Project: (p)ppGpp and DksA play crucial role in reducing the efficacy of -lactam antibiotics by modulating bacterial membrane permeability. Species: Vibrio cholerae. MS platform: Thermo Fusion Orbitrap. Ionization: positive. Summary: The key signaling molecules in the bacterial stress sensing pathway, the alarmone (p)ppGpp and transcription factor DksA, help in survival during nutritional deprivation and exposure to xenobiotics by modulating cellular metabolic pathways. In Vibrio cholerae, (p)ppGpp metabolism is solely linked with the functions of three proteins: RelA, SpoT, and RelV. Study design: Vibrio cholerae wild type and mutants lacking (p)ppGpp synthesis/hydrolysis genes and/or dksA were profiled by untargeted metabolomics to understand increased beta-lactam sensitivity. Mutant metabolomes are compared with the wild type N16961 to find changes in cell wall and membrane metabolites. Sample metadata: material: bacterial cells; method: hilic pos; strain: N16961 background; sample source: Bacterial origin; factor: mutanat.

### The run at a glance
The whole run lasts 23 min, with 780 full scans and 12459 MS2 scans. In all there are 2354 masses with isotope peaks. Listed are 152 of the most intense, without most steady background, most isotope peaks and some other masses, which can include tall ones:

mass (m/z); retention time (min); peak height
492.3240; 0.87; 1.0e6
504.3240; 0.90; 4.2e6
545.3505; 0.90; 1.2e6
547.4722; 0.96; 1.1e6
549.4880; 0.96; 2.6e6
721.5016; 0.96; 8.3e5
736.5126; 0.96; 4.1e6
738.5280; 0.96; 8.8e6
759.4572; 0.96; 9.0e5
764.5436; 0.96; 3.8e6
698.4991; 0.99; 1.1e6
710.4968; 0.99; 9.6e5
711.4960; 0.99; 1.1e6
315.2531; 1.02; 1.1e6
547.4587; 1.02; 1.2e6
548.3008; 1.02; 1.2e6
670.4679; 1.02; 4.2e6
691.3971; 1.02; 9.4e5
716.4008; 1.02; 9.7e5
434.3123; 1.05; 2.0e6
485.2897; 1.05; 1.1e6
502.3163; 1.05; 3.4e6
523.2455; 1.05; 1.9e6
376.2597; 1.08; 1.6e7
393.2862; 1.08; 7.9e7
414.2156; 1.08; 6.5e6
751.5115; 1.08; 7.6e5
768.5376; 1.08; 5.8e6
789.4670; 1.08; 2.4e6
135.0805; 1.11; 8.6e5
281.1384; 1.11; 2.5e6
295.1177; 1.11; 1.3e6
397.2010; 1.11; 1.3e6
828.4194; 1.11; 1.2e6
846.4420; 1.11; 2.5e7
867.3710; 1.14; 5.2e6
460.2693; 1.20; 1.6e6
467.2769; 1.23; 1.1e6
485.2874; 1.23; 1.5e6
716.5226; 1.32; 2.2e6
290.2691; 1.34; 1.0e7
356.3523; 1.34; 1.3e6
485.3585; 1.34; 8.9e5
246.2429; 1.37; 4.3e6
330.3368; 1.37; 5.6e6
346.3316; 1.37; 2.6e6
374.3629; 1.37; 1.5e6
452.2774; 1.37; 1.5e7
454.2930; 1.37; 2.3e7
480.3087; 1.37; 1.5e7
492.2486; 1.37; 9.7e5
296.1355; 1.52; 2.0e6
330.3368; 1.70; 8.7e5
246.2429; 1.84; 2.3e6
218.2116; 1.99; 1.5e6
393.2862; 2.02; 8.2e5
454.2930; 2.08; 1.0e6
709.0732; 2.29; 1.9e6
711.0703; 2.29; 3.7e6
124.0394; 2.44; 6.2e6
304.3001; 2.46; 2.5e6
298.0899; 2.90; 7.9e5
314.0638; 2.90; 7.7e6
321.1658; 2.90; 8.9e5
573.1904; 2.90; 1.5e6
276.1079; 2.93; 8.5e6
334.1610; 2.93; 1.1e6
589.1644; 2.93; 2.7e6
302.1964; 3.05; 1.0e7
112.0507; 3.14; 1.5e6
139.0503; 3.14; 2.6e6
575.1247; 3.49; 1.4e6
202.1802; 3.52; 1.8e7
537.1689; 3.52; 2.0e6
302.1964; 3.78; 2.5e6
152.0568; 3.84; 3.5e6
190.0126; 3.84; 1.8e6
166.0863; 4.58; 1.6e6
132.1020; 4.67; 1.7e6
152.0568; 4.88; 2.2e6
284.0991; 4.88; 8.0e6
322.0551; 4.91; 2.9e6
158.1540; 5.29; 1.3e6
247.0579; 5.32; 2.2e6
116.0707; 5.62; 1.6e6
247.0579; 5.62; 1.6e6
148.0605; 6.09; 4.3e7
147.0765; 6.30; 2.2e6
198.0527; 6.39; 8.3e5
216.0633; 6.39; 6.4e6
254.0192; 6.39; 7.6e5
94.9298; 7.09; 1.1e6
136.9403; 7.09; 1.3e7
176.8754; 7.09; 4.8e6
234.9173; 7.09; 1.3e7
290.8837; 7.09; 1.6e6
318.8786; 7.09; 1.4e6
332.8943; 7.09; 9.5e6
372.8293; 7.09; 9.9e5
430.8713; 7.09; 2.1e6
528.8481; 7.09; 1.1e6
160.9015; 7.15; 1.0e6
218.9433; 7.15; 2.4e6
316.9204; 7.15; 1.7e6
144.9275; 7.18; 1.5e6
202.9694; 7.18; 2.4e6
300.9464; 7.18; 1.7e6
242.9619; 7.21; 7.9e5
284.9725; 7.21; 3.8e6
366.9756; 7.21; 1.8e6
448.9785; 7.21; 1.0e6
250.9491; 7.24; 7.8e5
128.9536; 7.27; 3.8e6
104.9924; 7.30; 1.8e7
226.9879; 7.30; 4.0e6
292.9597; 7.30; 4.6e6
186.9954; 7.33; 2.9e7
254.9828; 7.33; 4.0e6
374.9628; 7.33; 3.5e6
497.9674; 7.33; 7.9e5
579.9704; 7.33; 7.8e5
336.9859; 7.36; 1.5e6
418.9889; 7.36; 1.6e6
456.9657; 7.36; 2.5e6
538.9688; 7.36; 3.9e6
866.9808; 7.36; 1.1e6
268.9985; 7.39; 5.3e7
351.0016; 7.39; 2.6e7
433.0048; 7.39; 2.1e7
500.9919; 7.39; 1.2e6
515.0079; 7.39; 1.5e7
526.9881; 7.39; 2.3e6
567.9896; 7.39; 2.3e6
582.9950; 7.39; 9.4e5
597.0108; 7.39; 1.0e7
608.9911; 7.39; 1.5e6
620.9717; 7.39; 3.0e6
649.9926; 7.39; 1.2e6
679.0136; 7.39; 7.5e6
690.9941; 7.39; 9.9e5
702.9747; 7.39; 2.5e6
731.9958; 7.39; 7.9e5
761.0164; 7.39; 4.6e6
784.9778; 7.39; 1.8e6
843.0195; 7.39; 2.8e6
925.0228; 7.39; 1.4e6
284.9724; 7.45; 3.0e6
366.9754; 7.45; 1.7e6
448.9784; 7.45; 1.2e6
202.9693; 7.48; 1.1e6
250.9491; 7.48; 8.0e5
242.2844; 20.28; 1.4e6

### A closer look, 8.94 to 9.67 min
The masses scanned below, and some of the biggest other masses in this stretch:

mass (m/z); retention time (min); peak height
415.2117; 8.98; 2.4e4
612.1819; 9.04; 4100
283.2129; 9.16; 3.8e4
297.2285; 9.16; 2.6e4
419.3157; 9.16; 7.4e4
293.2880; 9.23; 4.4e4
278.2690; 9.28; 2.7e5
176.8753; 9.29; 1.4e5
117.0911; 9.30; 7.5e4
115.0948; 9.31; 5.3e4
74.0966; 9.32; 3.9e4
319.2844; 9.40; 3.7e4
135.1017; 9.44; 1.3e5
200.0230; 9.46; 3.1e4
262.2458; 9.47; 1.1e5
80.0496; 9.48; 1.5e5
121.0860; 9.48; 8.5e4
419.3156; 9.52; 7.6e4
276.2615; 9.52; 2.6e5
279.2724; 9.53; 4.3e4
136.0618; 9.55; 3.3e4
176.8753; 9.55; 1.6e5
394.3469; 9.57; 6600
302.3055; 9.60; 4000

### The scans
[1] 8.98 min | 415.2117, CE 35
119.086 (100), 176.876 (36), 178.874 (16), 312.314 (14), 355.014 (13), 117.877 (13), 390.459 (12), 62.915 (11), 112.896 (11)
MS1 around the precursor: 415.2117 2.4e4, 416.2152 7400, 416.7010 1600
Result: Best ion formula, uncertain: C24H31O6+. Some main peaks are unassigned, so the spectrum may be mixed.

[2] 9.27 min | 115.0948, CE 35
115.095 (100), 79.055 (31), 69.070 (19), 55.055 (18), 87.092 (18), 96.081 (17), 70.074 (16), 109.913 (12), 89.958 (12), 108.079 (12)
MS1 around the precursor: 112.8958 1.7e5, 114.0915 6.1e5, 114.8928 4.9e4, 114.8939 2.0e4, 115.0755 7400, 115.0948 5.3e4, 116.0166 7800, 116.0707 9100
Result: Tentatively Caprolactam, OC1=NCCCCC1 (C6H11NO, [M+H]+). What was isolated is the M+1 isotope of that ion. (p = 0.68) The spectrum may be mixed.

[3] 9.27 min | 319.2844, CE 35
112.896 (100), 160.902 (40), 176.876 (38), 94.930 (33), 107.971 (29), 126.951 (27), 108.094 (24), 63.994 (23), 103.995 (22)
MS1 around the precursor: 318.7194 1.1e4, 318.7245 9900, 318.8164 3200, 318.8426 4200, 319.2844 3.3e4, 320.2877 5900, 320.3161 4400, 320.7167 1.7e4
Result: Best ion formula, uncertain: C18H39O4+. Another ion of the same compound would help confirm this. Some main peaks are unassigned, so the spectrum may be mixed.

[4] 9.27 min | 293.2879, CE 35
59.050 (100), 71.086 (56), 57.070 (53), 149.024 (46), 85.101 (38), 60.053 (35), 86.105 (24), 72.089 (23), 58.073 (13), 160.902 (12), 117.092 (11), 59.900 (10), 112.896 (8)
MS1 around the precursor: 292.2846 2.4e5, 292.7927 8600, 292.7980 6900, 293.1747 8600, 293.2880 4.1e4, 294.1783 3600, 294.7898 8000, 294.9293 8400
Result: C16H38NO3+; most likely C16H34O3 as [M+NH4]+. No structure assigned. What was isolated is the M+1 isotope of that ion. (p = 0.89)

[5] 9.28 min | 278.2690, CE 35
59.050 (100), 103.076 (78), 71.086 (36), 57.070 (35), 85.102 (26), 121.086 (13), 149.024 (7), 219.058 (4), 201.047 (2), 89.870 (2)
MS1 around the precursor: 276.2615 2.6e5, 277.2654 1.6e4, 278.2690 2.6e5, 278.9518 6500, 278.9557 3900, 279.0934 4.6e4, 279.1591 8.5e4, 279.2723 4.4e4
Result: [M+NH4]+ of C15H32O3; a weak lead is 1-[2-(2-methoxyethoxy)ethoxy]decane, CCCCCCCCCCOCCOCCOC or something close to it. (p = 0.52). Likely class: Organooxygen compounds.
Annotated peaks:
- 57.070 = C4H9+
- 59.050 = C3H7O+
- 71.086 = C5H11+
- 85.102 = C6H13+
- 103.076 = C5H11O2+
- 121.086 = C5H13O3+ (C10H23N lost)

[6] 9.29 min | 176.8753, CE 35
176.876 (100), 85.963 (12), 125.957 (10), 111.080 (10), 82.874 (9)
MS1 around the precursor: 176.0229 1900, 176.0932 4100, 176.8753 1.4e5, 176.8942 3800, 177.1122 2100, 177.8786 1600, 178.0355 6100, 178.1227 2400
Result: Likely inorganic or metal-containing ion. (p = 0.65)

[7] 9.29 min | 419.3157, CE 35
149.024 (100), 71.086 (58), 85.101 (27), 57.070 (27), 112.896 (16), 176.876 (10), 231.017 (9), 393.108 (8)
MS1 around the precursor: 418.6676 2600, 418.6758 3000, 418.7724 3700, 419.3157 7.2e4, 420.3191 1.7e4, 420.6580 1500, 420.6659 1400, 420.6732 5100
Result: Formula candidates: C26H43O4+, score 0.89. Under C26H43O4+: peaks explained: 149.024 C8H5O3+, 85.101 C6H13+, 71.086 C5H11+, 57.070 C4H9+.

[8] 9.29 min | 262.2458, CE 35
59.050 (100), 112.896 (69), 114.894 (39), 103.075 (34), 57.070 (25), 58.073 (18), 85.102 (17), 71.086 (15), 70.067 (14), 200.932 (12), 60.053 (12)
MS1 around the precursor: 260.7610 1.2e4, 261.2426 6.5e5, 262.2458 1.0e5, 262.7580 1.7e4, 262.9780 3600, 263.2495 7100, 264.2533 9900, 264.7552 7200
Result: C15H33O3+; most likely C15H32O3 as [M+H]+. No structure assigned. (p = 0.90) Likely class: Organooxygen compounds. What was isolated is the M+1 isotope of that ion.

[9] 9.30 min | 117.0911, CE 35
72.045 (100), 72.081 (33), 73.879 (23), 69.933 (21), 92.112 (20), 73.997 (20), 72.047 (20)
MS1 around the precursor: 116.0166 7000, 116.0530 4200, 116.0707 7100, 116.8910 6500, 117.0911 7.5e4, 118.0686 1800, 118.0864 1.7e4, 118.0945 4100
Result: C6H13O2+; most likely C6H12O2 as [M+H]+. No structure assigned. Some main peaks are unassigned, so the spectrum may be mixed.

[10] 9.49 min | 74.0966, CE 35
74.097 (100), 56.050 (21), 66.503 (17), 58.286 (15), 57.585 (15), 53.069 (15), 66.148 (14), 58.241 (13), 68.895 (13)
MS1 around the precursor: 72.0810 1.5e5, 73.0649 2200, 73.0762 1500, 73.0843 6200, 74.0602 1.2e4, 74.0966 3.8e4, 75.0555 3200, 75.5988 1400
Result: Best ion formula, uncertain: C4H12N+.

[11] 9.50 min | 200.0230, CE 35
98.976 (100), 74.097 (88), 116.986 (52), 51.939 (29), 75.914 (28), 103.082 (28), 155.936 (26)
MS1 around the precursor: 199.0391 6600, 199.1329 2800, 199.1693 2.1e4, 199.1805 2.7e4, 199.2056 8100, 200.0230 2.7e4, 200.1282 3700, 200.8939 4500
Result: Likely inorganic or metal-containing ion. A better scan would help confirm this. (p = 0.78)

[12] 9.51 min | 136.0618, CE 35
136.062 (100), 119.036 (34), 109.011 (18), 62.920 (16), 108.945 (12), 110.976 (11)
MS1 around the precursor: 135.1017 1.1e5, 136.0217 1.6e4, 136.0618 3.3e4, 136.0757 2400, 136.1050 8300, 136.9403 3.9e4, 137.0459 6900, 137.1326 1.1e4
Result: Composition C5H6N5+; not identified further.

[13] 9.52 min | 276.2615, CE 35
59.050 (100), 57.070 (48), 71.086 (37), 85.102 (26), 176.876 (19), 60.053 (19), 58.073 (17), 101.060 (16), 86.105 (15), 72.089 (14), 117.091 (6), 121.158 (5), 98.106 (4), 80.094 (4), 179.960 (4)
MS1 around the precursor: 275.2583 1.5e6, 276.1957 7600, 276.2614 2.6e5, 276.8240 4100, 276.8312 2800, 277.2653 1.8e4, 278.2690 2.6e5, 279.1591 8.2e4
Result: C16H35O3+; most likely C16H34O3 as [M+H]+. No structure assigned. What was isolated is the M+1 isotope of that ion. (p = 0.92)

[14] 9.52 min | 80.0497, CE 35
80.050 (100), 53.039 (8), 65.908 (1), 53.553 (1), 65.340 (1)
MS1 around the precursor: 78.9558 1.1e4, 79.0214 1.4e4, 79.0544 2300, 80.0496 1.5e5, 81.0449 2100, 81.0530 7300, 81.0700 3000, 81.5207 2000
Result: Composition C5H6N+; not identified further. A better scan would help confirm this. (p = 0.98).
Annotated peaks:
- 53.039 = C4H5+ (HCN lost)
- 80.050 = C5H6N+ precursor

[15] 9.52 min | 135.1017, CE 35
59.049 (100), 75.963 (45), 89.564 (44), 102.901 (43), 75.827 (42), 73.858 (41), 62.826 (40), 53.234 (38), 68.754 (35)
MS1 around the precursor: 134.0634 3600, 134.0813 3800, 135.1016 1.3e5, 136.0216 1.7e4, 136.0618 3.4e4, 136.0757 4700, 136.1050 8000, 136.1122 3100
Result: C6H15O3+; most likely C6H14O3 as [M+H]+. No structure assigned. Some main peaks are unassigned, so the spectrum may be mixed.

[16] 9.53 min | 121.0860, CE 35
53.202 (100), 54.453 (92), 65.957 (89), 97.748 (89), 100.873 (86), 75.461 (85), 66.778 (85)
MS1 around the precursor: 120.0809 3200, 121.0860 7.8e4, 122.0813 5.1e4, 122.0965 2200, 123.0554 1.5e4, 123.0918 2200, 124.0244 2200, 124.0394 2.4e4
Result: Best ion formula, uncertain: C5H13O3+. A better scan would help confirm this. Some main peaks are unassigned, so the spectrum may be mixed.

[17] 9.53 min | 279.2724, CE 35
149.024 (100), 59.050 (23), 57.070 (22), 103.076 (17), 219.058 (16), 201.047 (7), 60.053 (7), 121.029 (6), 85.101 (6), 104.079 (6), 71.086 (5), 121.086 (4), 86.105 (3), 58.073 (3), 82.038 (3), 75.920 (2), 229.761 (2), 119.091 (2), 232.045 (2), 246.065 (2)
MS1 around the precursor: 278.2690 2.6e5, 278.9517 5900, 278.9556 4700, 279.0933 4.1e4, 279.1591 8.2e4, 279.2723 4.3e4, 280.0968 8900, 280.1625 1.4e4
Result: Composition C15H36NO3+; not identified further. What was isolated is the M+1 isotope of that ion. The spectrum may be mixed.

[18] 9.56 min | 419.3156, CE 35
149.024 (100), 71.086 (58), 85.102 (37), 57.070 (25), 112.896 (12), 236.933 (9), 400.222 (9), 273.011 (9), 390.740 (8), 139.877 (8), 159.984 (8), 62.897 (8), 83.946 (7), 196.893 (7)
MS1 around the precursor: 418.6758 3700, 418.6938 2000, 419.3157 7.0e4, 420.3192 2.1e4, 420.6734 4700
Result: C26H43O4+; most likely C26H42O4 as [M+H]+. No structure assigned. (p = 0.93). Likely class: Benzene and substituted derivatives. A better scan would help confirm this.
Annotated peaks:
- 57.070 = C4H9+
- 71.086 = C5H11+
- 85.102 = C6H13+
- 149.024 = C8H5O3+

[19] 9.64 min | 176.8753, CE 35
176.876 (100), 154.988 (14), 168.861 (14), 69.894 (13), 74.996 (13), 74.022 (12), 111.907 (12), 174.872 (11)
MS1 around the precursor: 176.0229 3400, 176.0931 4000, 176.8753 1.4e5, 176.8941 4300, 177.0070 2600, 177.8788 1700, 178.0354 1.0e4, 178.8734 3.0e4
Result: Likely inorganic or metal-containing ion. (p = 0.65)

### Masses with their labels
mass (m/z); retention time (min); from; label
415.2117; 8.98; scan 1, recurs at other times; tentatively C24H31O6+ (the spectrum may be mixed) (perhaps background, or a peak's tail)
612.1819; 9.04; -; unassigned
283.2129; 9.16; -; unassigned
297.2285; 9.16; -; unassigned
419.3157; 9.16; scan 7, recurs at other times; unassigned (perhaps background, or a peak's tail)
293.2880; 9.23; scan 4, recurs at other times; perhaps an isotope peak of C16H38NO3+ (perhaps background, or a peak's tail)
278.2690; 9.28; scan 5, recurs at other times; tentatively 1-[2-(2-methoxyethoxy)ethoxy]decane or an isomer, C15H32O3 [M+NH4]+, usually a lab contaminant (perhaps background, or a peak's tail)
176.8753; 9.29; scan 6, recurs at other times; probably an inorganic or metal-containing ion (perhaps background, or a peak's tail)
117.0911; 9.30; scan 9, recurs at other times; probably C6H12O2 [M+H]+ (the spectrum may be mixed) (perhaps background, or a peak's tail)
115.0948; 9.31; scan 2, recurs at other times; perhaps an isotope peak of C6H12NO+ (perhaps background, or a peak's tail)
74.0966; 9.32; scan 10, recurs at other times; tentatively C4H12N+ (perhaps background, or a peak's tail)
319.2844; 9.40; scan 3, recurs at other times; tentatively C18H39O4+ (the spectrum may be mixed) (perhaps background, or a peak's tail)
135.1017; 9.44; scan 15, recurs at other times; probably C6H14O3 [M+H]+ (the spectrum may be mixed) (perhaps background, or a peak's tail)
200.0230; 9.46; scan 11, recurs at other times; probably an inorganic or metal-containing ion (perhaps background, or a peak's tail)
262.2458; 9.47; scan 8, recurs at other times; perhaps an isotope peak of C15H33O3+ (perhaps background, or a peak's tail)
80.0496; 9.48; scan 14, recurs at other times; probably C5H6N+ (perhaps background, or a peak's tail)
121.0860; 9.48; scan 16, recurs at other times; tentatively C5H13O3+ (the spectrum may be mixed) (perhaps background, or a peak's tail)
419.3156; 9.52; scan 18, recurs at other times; probably C26H42O4 [M+H]+ (perhaps background, or a peak's tail)
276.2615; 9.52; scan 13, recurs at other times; perhaps an isotope peak of C16H35O3+ (perhaps background, or a peak's tail)
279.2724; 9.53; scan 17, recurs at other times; perhaps an isotope peak of C15H36NO3+ (perhaps background, or a peak's tail)
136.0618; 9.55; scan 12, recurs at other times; probably C5H6N5+ (perhaps background, or a peak's tail)
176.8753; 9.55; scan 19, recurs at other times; probably an inorganic or metal-containing ion (perhaps background, or a peak's tail)
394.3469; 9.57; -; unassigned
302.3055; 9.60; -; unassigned